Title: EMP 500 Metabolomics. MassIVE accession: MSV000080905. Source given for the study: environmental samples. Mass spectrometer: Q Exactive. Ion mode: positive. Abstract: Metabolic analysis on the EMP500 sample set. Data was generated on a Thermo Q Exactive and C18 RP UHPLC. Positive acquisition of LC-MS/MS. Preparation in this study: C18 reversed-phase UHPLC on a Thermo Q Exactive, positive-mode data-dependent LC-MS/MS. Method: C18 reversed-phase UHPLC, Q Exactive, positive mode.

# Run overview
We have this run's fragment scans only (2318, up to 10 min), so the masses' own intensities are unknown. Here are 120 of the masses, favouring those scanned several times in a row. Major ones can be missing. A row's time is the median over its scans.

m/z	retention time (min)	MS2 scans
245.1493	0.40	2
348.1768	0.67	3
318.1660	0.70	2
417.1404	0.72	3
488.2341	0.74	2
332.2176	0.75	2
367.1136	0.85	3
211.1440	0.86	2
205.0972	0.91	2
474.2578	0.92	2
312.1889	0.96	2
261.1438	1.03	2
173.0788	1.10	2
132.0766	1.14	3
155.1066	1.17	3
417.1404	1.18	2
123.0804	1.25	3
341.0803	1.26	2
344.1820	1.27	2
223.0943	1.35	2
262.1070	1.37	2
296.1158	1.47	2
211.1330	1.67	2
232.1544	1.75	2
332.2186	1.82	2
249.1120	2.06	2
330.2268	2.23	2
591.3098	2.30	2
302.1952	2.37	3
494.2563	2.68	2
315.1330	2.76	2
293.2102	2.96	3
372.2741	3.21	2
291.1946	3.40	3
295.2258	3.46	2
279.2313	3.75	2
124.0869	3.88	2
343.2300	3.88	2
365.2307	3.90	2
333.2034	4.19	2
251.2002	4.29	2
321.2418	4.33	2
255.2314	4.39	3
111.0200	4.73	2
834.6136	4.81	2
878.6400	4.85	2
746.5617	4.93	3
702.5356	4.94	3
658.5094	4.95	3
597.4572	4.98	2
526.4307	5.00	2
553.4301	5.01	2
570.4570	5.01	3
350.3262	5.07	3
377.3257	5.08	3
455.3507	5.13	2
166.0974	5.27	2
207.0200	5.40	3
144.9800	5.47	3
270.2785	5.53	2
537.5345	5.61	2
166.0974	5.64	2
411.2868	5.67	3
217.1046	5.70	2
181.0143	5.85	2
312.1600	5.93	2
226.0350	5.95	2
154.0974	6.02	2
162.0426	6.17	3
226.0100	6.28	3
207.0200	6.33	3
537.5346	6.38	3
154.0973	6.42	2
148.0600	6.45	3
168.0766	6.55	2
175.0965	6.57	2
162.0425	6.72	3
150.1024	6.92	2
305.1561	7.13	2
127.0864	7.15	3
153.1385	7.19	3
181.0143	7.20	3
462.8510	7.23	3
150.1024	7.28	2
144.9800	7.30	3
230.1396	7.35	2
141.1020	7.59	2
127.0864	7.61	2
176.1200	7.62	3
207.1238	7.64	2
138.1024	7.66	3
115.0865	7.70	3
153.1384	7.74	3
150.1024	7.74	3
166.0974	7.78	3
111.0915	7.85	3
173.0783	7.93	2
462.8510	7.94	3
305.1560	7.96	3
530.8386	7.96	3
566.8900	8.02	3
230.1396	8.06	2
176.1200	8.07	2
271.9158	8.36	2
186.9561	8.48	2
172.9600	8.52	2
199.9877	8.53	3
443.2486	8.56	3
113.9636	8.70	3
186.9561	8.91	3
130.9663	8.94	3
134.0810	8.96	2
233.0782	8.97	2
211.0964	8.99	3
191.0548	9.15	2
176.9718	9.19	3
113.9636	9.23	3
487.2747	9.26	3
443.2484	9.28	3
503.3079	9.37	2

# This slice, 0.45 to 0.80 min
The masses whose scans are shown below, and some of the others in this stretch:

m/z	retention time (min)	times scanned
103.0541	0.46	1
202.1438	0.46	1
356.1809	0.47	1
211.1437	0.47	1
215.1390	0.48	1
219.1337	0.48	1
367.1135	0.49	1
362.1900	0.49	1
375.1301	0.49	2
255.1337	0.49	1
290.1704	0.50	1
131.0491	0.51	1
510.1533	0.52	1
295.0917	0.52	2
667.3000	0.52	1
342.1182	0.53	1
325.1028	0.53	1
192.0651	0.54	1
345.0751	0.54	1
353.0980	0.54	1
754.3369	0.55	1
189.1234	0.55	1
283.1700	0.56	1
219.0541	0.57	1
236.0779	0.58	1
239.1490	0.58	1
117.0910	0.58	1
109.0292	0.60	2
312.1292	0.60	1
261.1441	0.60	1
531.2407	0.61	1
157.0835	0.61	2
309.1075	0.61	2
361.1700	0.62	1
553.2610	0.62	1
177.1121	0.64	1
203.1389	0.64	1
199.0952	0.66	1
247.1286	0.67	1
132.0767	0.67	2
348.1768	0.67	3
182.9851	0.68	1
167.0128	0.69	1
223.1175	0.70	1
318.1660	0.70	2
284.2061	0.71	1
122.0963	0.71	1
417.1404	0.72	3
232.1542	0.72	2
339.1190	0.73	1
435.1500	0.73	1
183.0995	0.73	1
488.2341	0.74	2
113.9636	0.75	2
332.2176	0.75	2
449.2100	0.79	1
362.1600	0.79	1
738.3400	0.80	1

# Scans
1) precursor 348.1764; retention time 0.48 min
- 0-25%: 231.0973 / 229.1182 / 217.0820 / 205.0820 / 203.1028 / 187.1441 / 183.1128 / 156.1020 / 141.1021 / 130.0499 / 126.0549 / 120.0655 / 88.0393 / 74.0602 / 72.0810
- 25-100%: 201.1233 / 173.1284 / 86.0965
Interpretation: Tentatively Ile-Asp-Thr, CCC(C)C(N)C(=O)NC(CC(=O)O)C(=O)NC(C(=O)O)C(C)O or a related isomer (C14H25N3O7, [M+H]+). Estimated probability 0.52.
Ranked candidates for C14H25N3O7 [M+H]+:
- Ile-Asp-Thr, CCC(C)C(N)C(=O)NC(CC(=O)O)C(=O)NC(C(=O)O)C(C)O, p=0.35
- Leu-Asp-Thr, CC(C)CC(N)C(=O)NC(CC(=O)O)C(=O)NC(C(=O)O)C(C)O, p=0.05
- something else, p=0.60
Peak formulas, by exact mass:
- 231.0973 = C9H15N2O5+ (C5H11NO2 lost)
- 229.1182 = C10H17N2O4+ (C4H9NO3 lost)
- 217.0820 = C8H13N2O5+ (C6H13NO2 lost)
- 205.0820 = C7H13N2O5+ (C7H13NO2 lost)
- 203.1028 = C8H15N2O4+ (C6H11NO3 lost)
- 201.1233 = C9H17N2O3+ (C5H9NO4 lost)
- 187.1441 = C9H19N2O2+ (C5H7NO5 lost)
- 183.1128 = C9H15N2O2+ (C5H11NO5 lost)
- 173.1284 = C8H17N2O2+ (C6H9NO5 lost)
- 156.1020 = C8H14NO2+ (C6H12N2O5 lost)
- 141.1021 = C7H13N2O+
- 130.0499 = C5H8NO3+
- 126.0549 = C6H8NO2+
- 120.0655 = C4H10NO3+
- 88.0393 = C3H6NO2+
- 86.0965 = C5H12N+
- 74.0602 = C3H8NO+
- 72.0810 = C4H10N+

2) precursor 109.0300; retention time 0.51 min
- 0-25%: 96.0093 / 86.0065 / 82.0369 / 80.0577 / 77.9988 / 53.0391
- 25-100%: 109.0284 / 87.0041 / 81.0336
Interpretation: Ion C6H5O2+, likely [M+H]+ of C6H4O2; structure open. Estimated probability 0.80.
Ranked candidates for C6H4O2 [M+H]+:
- 1,4-benzoquinone, O=C1C=CC(=O)C=C1, p=0.30
- 1,2-Benzoquinone, O=C1C=CC=CC1=O, p=0.07
- 7-oxabicyclo[2.2.1]hepta-3,5-dien-2-one, O=C1C=C2C=CC1O2, p=0.04
- something else, p=0.59
Peak formulas, by exact mass:
- 109.0284 = precursor
- 81.0336 = C5H5O+ (CO lost)
- 53.0391 = C4H5+ (C2O2 lost)

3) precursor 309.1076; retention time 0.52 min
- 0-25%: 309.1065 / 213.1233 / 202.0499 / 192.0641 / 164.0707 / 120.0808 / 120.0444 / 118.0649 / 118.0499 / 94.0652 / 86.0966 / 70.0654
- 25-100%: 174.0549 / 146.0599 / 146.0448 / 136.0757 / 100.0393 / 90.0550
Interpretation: Ion C14H17N2O6+, likely [M+H]+ of C14H16N2O6; structure open. Estimated probability 0.99.
Ranked candidates for C14H16N2O6 [M+H]+:
- CC(NC(CC(=O)c1ccccc1NC=O)C(=O)O)C(=O)O (in silico), p=0.15
- something else, p=0.85
Peak formulas, by exact mass:
- 309.1065 = precursor
- 202.0499 = C11H8NO3+ (C3H9NO3 lost)
- 174.0549 = C10H8NO2+ (C4H9NO4 lost)
- 164.0707 = C9H10NO2+ (C5H7NO4 lost)
- 146.0599 = C9H8NO+ (C5H9NO5 lost)
- 146.0448 = C5H8NO4+ (C9H9NO2 lost)
- 136.0757 = C8H10NO+ (C6H7NO5 lost)
- 120.0808 = C8H10N+ (C6H7NO6 lost)
- 120.0444 = C7H6NO+ (C7H11NO5 lost)
- 118.0649 = C8H8N+ (C6H9NO6 lost)
- 118.0499 = C4H8NO3+ (C10H9NO3 lost)
- 100.0393 = C4H6NO2+
- 94.0652 = C6H8N+
- 90.0550 = C3H8NO2+
- 86.0966 = C5H12N+
- 70.0654 = C4H8N+

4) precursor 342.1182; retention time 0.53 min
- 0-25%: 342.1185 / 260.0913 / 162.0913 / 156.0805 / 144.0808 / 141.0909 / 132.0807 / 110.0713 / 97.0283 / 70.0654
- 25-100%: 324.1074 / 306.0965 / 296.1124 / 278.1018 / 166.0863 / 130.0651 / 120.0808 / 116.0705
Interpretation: Ion C15H20NO8+, likely [M+H]+ of C15H19NO8; structure open. Estimated probability 0.98.
Ranked candidates for C15H19NO8 [M+H]+:
- O=C(O)C(Cc1ccccc1)NC(=O)C1OC(O)C(O)C(O)C1O (in silico), p=0.15
- O=C(O)C(Cc1ccccc1)NCC(=O)C(O)C(O)C(O)C(=O)O, p=0.05
- something else, p=0.80
Peak formulas, by exact mass:
- 342.1185 = precursor
- 324.1074 = C15H18NO7+ (H2O lost)
- 306.0965 = C15H16NO6+ (2 H2O lost)
- 296.1124 = C14H18NO6+ (CH2O2 lost)
- 278.1018 = C14H16NO5+ (CH2O2 + H2O lost)
- 260.0913 = C14H14NO4+
- 166.0863 = C9H12NO2+ (C6H8O6 lost)
- 162.0913 = C10H12NO+ (C5H8O7 lost)
- 156.0805 = C11H10N+ (C4H10O8 lost)
- 144.0808 = C10H10N+ (C5H10O8 lost)
- 141.0909 = C8H13O2+
- 132.0807 = C9H10N+
- 130.0651 = C9H8N+
- 120.0808 = C8H10N+
- 116.0705 = C5H10NO2+
- 97.0283 = C5H5O2+
- 70.0654 = C4H8N+

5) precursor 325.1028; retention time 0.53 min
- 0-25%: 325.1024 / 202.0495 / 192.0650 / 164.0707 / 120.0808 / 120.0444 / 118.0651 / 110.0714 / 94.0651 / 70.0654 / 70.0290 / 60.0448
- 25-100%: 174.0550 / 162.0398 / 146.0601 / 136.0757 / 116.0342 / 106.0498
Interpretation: Ion C14H17N2O7+, likely [M+H]+ of C14H16N2O7; structure open. Estimated probability 0.82.
Peak formulas, by exact mass:
- 325.1024 = precursor
- 202.0495 = C11H8NO3+ (C3H9NO4 lost)
- 192.0650 = C10H10NO3+ (C4H7NO4 lost)
- 174.0550 = C10H8NO2+ (C4H9NO5 lost)
- 164.0707 = C9H10NO2+ (C5H7NO5 lost)
- 162.0398 = C5H8NO5+ (C9H9NO2 lost)
- 146.0601 = C9H8NO+ (C5H9NO6 lost)
- 136.0757 = C8H10NO+ (C6H7NO6 lost)
- 120.0808 = C8H10N+
- 120.0444 = C7H6NO+
- 118.0651 = C8H8N+
- 116.0342 = C4H6NO3+
- 106.0498 = C3H8NO3+
- 94.0651 = C6H8N+
- 70.0654 = C4H8N+
- 70.0290 = C3H4NO+
- 60.0448 = C2H6NO+

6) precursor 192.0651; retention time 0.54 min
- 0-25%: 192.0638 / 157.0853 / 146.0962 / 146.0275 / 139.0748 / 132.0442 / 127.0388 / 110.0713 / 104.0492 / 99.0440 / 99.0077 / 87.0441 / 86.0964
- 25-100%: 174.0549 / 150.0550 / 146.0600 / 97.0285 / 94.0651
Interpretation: Ion formula C10H10NO3+; adduct and structure open. Estimated probability 1.00.
Peak formulas, by exact mass:
- 192.0638 = precursor
- 174.0549 = C10H8NO2+ (H2O lost)
- 150.0550 = C8H8NO2+ (C2H2O lost)
- 146.0600 = C9H8NO+ (CH2O2 lost)
- 132.0442 = C8H6NO+ (C2H4O2 lost)
- 127.0388 = C6H7O3+ (C4H3N lost)
- 104.0492 = C7H6N+ (C3H4O3 lost)
- 99.0440 = C5H7O2+ (C5H3NO lost)
- 99.0077 = C4H3O3+ (C6H7N lost)
- 97.0285 = C5H5O2+ (C5H5NO lost)
- 94.0651 = C6H8N+ (C4H2O3 lost)
- 87.0441 = C4H7O2+ (C6H3NO lost)

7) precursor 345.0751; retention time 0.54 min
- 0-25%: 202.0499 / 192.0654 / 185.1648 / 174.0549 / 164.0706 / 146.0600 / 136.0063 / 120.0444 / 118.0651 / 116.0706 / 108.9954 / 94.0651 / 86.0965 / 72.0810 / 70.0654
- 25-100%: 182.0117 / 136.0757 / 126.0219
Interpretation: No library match. Formula candidates: C13H17N2O7S+ 0.23. Small ions: 118.0651 C8H8N+, 116.0706 C5H10NO2+, 94.0651 C6H8N+, 86.0965 C5H12N+, 72.0810 C4H10N+.

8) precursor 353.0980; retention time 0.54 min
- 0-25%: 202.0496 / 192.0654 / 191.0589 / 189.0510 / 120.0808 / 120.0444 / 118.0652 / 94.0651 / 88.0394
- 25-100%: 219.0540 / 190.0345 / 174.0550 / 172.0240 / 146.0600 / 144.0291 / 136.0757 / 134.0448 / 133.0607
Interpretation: Ion C15H17N2O8+, likely [M+H]+ of C15H16N2O8; structure open. Estimated probability 0.74.
Ranked candidates for C15H16N2O8 [M+H]+:
- O=C(O)CCC(=O)Nc1cccc(C(=O)NC(CC(=O)O)C(=O)O)c1 (in silico), p=0.10
- O=C(O)CC(NC(=O)C(=O)NC(Cc1ccccc1)C(=O)O)C(=O)O (in silico), p=0.03
- something else, p=0.87
Peak formulas, by exact mass:
- 202.0496 = C11H8NO3+ (C4H9NO5 lost)
- 192.0654 = C10H10NO3+ (C5H7NO5 lost)
- 190.0345 = C6H8NO6+ (C9H9NO2 lost)
- 189.0510 = C6H9N2O5+ (C9H8O3 lost)
- 174.0550 = C10H8NO2+ (C5H9NO6 lost)
- 172.0240 = C6H6NO5+ (C9H11NO3 lost)
- 146.0600 = C9H8NO+
- 144.0291 = C5H6NO4+
- 136.0757 = C8H10NO+
- 134.0448 = C4H8NO4+
- 133.0607 = C4H9N2O3+
- 120.0808 = C8H10N+
- 120.0444 = C7H6NO+
- 118.0652 = C8H8N+
- 94.0651 = C6H8N+
- 88.0394 = C3H6NO2+

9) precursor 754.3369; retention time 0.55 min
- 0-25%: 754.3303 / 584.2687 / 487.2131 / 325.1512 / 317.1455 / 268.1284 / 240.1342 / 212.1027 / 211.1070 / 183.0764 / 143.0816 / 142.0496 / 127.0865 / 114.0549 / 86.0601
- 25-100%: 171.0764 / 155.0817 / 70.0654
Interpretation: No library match. No formula scored well. Small ions: 171.0764 C7H11N2O3+, 143.0816 C6H11N2O2+, 142.0496 C6H8NO3+, 114.0549 C5H8NO2+, 86.0601 C4H8NO+, 70.0654 C4H8N+. Possible markers: 70.0654 (proline immonium).

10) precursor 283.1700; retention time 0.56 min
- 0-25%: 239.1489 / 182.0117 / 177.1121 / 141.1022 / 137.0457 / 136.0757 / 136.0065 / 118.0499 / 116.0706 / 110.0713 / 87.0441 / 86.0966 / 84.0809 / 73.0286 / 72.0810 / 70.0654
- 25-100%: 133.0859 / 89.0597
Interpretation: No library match. No formula scored well. Small ions: 89.0597 C4H9O2+, 87.0441 C4H7O2+, 73.0286 C3H5O2+, 70.0654 C4H8N+. Possible markers: 89.0597 (polyethylene glycol unit).

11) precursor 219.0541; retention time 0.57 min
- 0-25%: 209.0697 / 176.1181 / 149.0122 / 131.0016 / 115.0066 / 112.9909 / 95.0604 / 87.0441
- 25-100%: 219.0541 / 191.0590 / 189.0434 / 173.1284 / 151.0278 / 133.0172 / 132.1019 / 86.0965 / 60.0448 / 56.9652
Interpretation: Reads as calcium adduct ion (CaC7H15O5+). This scan alone may not settle the call. Estimated probability 0.95.

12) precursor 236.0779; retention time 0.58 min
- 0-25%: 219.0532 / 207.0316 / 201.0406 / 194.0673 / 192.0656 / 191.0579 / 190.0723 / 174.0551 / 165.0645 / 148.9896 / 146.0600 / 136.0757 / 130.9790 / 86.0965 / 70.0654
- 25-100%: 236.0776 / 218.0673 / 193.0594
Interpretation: Ion C9H10N5O3+, likely [M+H]+ of C9H9N5O3; structure open. Estimated probability 0.91. Likely class: Pteridines and derivatives.
Ranked candidates for C9H9N5O3 [M+H]+:
- 2-amino-6-(1-hydroxy-2-oxopropyl)-3H-pteridin-4-one, CC(=O)C(O)c1cnc2nc(N)[nH]c(=O)c2n1, p=0.24
- CC(O)=Cc1nc2c(=O)[nH]c(N)nc2[nH]c1=O, p=0.07
- something else, p=0.69
Peak formulas, by exact mass:
- 236.0776 = precursor
- 218.0673 = C9H8N5O2+ (H2O lost)
- 201.0406 = C9H5N4O2+ (H2O + NH3 lost)
- 194.0673 = C7H8N5O2+ (C2H2O lost)
- 193.0594 = C7H7N5O2+•
- 190.0723 = C8H8N5O+ (CH2O2 lost)

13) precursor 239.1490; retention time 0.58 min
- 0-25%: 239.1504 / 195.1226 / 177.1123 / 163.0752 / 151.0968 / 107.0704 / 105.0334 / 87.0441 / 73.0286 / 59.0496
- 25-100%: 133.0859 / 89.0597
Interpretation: Likely pentaethylene glycol, OCCOCCOCCOCCOCCO (C10H22O6, [M+H]+). Estimated probability 0.86.
Ranked candidates for C10H22O6 [M+H]+:
- pentaethylene glycol, OCCOCCOCCOCCOCCO, p=0.86
- something else, p=0.14
Peak formulas, by exact mass:
- 239.1504 = precursor
- 195.1226 = C8H19O5+ (C2H4O lost)
- 177.1123 = C8H17O4+ (*CCOCCOCCOCCO)
- 133.0859 = C6H13O3+ (*CCOCCOCCO)
- 89.0597 = C4H9O2+ (*CCOCCO)
- 73.0286 = C3H5O2+

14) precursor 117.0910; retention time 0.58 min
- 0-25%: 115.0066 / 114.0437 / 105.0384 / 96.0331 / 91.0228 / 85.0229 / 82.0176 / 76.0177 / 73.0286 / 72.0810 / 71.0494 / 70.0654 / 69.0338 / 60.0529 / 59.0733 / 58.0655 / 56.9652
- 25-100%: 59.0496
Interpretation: Possibly a dimer of the ion at 59.0496. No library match. No formula scored well. Small ions: 72.0810 C4H10N+, 70.0654 C4H8N+, 59.0496 C3H7O+.

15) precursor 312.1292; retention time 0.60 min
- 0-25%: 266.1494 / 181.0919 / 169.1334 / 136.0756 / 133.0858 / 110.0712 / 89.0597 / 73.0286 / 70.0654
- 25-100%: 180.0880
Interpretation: Tentatively N2,N2-Dimethylguanosine, CN(C)c1nc2c(ncn2C2OC(CO)C(O)C2O)c(=O)[nH]1 or a related isomer (C12H17N5O5, [M+H]+). Estimated probability 0.53.
Ranked candidates for C12H17N5O5 [M+H]+:
- N2,N2-Dimethylguanosine, CN(C)c1nc2c(ncn2C2OC(CO)C(O)C2O)c(=O)[nH]1, p=0.17
- OCCNc1ncnc2c1ncn2C1OC(CO)C(O)C1O, p=0.03
- something else, p=0.80
Peak formulas, by exact mass:
- 180.0880 = C7H10N5O+ (C5H8O4 lost)
- 133.0858 = C6H13O3+ (C6H5N5O2 lost)
- 89.0597 = C4H9O2+
- 73.0286 = C3H5O2+
- 70.0654 = C4H8N+

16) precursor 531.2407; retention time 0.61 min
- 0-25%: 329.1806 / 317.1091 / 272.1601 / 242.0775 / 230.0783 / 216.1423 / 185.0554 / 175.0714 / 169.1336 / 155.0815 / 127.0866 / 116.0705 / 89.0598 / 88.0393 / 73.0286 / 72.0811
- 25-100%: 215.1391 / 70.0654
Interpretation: Ion C21H35N6O10+, likely [M+H]+ of C21H34N6O10; structure open. Estimated probability 0.90.
Ranked candidates for C21H34N6O10 [M+H]+:
- CC(C)C(NC(=O)C1CCCN1C(=O)CNC(=O)CNC(=O)C(CC(=O)O)NC(=O)C(N)CO)C(=O)O (in silico), p=0.13
- something else, p=0.87
Peak formulas, by exact mass:
- 317.1091 = C11H17N4O7+
- 272.1601 = C12H22N3O4+
- 242.0775 = C9H12N3O5+
- 215.1391 = C10H19N2O3+
- 185.0554 = C7H9N2O4+
- 169.1336 = C9H17N2O+
- 155.0815 = C7H11N2O2+
- 127.0866 = C6H11N2O+
- 70.0654 = C4H8N+

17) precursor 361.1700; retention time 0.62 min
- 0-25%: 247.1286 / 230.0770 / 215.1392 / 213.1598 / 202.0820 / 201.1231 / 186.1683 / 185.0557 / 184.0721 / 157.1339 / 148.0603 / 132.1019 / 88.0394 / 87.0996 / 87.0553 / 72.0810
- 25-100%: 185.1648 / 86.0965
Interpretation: Ion C14H25N4O7+, likely [M+H]+ of C14H24N4O7; structure open. Estimated probability 0.93.
Peak formulas, by exact mass:
- 247.1286 = C10H19N2O5+ (C4H6N2O2 lost)
- 230.0770 = C8H12N3O5+ (C6H13NO2 lost)
- 215.1392 = C10H19N2O3+ (C4H6N2O4 lost)
- 213.1598 = C11H21N2O2+ (C3H4N2O5 lost)
- 202.0820 = C7H12N3O4+ (C7H13NO3 lost)
- 201.1231 = C9H17N2O3+ (C5H8N2O4 lost)
- 185.1648 = C10H21N2O+ (C4H4N2O6 lost)
- 185.0557 = C7H9N2O4+ (C7H16N2O3 lost)
- 157.1339 = C8H17N2O+
- 148.0603 = C5H10NO4+
- 132.1019 = C6H14NO2+
- 88.0394 = C3H6NO2+
- 87.0553 = C3H7N2O+
- 86.0965 = C5H12N+
- 72.0810 = C4H10N+

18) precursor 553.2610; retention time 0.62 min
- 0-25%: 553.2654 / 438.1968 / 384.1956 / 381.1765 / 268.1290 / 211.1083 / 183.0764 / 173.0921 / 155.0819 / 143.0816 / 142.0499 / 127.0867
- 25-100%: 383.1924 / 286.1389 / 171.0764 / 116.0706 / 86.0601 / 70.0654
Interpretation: Ion C24H37N6O9+, likely [M+H]+ of C24H36N6O9; structure open. Estimated probability 0.92.
Ranked candidates for C24H36N6O9 [M+H]+:
- O=C(NCC(=O)N1CCCC1C(=O)N1CC(O)CC1C(=O)NCC(=O)N1CCCC1C(=O)O)C1CC(O)CN1 (in silico), p=0.13
- something else, p=0.87
Peak formulas, by exact mass:
- 553.2654 = precursor
- 438.1968 = C19H28N5O7+ (C5H9NO2 lost)
- 383.1924 = C17H27N4O6+ (C7H10N2O3 lost)
- 381.1765 = C17H25N4O6+ (C7H12N2O3 lost)
- 286.1389 = C12H20N3O5+
- 268.1290 = C12H18N3O4+
- 211.1083 = C10H15N2O3+
- 183.0764 = C8H11N2O3+
- 173.0921 = C7H13N2O3+
- 171.0764 = C7H11N2O3+
- 155.0819 = C7H11N2O2+
- 143.0816 = C6H11N2O2+
- 142.0499 = C6H8NO3+
- 127.0867 = C6H11N2O+
- 116.0706 = C5H10NO2+
- 86.0601 = C4H8NO+
- 70.0654 = C4H8N+

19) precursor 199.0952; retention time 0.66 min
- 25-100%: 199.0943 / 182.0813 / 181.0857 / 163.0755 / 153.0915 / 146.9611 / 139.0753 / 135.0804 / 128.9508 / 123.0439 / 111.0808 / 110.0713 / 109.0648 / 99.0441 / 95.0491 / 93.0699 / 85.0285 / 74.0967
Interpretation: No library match. No formula scored well. Neutral losses: H2O to 181.0857, C2H4O2 to 139.0753, CH2O2 + H2O to 135.0804. Small ions: 111.0808 C7H11O+, 93.0699 C7H9+, 85.0285 C4H5O2+.

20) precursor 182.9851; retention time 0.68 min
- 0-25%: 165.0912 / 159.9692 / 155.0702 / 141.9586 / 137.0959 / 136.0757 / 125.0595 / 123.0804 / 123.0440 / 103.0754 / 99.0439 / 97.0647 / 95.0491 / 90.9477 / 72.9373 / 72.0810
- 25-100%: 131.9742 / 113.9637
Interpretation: Reads as iron adduct ion (FeC5H7N2O2+). This scan alone may not settle the call. Estimated probability 0.92.

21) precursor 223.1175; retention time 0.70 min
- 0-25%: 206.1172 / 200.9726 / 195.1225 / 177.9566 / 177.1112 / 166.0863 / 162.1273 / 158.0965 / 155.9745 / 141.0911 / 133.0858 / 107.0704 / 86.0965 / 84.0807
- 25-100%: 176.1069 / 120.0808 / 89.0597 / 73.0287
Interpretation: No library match. Formula candidates: C10H15N4O2+ 0.15. Small ions: 120.0808 C8H10N+, 89.0597 C4H9O2+, 86.0965 C5H12N+, 73.0287 C3H5O2+. Possible markers: 120.0808 (phenylalanine immonium), 89.0597 (polyethylene glycol unit).

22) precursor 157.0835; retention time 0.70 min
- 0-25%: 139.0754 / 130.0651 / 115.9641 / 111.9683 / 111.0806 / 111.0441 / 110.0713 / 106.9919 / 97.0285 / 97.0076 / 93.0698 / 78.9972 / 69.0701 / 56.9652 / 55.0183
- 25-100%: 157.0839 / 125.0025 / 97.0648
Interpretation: Ion formula probably C6H14NaO3+. This scan alone may not settle the call.

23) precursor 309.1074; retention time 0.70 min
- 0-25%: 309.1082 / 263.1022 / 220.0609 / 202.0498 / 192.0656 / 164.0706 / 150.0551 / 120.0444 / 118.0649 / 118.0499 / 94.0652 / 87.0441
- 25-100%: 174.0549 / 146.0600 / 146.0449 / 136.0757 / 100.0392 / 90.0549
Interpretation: Ion C14H17N2O6+, likely [M+H]+ of C14H16N2O6; structure open. Estimated probability 0.99.
Ranked candidates for C14H16N2O6 [M+H]+:
- CC(NC(CC(=O)c1ccccc1NC=O)C(=O)O)C(=O)O (in silico), p=0.15
- something else, p=0.85
Peak formulas, by exact mass:
- 309.1082 = precursor
- 263.1022 = C13H15N2O4+ (CH2O2 lost)
- 220.0609 = C11H10NO4+ (C3H7NO2 lost)
- 202.0498 = C11H8NO3+ (C3H9NO3 lost)
- 192.0656 = C10H10NO3+ (C4H7NO3 lost)
- 174.0549 = C10H8NO2+ (C4H9NO4 lost)
- 164.0706 = C9H10NO2+ (C5H7NO4 lost)
- 150.0551 = C8H8NO2+ (C6H9NO4 lost)
- 146.0600 = C9H8NO+ (C5H9NO5 lost)
- 146.0449 = C5H8NO4+ (C9H9NO2 lost)
- 136.0757 = C8H10NO+ (C6H7NO5 lost)
- 120.0444 = C7H6NO+ (C7H11NO5 lost)
- 118.0649 = C8H8N+ (C6H9NO6 lost)
- 118.0499 = C4H8NO3+ (C10H9NO3 lost)
- 100.0392 = C4H6NO2+
- 94.0652 = C6H8N+
- 90.0549 = C3H8NO2+
- 87.0441 = C4H7O2+

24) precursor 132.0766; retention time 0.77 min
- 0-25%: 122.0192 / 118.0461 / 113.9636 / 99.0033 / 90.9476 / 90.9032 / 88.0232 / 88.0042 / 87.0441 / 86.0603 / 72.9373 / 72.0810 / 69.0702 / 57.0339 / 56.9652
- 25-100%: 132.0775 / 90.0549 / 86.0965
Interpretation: Ion formula C4H10N3O2+; adduct and structure open. Much of the strong signal is not assigned to this ion.

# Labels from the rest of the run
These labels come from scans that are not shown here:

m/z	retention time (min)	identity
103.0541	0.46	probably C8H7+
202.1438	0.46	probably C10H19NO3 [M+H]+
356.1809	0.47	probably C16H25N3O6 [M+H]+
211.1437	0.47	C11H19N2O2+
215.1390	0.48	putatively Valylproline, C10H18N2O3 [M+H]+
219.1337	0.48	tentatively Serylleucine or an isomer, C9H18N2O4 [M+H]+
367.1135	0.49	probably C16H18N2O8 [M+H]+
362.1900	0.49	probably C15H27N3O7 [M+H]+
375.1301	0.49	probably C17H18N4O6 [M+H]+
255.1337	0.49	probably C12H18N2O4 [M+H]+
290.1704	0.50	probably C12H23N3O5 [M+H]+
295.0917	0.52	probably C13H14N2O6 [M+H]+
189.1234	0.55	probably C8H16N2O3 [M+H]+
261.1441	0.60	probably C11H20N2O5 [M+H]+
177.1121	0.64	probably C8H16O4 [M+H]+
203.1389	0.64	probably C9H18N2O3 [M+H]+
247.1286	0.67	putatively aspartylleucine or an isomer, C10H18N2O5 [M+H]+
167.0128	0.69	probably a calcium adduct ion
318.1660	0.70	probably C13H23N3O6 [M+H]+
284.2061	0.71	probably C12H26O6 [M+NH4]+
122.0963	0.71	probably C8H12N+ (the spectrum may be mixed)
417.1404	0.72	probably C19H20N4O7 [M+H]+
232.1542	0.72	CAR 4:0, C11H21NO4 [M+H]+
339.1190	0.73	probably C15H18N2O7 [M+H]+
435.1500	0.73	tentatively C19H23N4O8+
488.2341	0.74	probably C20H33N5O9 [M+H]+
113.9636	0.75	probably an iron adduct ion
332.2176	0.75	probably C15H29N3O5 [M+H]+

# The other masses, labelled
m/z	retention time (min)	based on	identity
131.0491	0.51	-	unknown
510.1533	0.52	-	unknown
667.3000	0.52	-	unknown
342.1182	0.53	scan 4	probably C15H19NO8 [M+H]+
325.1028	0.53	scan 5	probably C14H16N2O7 [M+H]+
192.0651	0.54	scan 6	C10H10NO3+
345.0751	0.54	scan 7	unknown
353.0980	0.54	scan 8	probably C15H16N2O8 [M+H]+
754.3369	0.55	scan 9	unknown
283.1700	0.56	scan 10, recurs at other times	unknown (perhaps background, or a peak's tail)
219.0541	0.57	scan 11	probably a calcium adduct ion
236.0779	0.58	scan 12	probably C9H9N5O3 [M+H]+
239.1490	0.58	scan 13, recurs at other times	likely pentaethylene glycol, C10H22O6 [M+H]+, usually a lab contaminant (perhaps background, or a peak's tail)
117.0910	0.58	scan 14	unknown
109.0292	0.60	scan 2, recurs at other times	probably C6H4O2 [M+H]+ (perhaps background, or a peak's tail)
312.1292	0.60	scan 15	tentatively N2,N2-Dimethylguanosine or an isomer, C12H17N5O5 [M+H]+
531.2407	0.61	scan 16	probably C21H34N6O10 [M+H]+
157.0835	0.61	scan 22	tentatively C6H14NaO3+
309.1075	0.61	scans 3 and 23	probably C14H16N2O6 [M+H]+
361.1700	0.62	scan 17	probably C14H24N4O7 [M+H]+
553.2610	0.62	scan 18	probably C24H36N6O9 [M+H]+
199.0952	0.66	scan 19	unknown
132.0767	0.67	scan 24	probably C4H10N3O2+ (the spectrum may be mixed)
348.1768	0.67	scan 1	tentatively Ile-Asp-Thr or an isomer, C14H25N3O7 [M+H]+
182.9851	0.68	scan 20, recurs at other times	probably an iron adduct ion (perhaps background, or a peak's tail)
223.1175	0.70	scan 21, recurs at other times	unknown (perhaps background, or a peak's tail)
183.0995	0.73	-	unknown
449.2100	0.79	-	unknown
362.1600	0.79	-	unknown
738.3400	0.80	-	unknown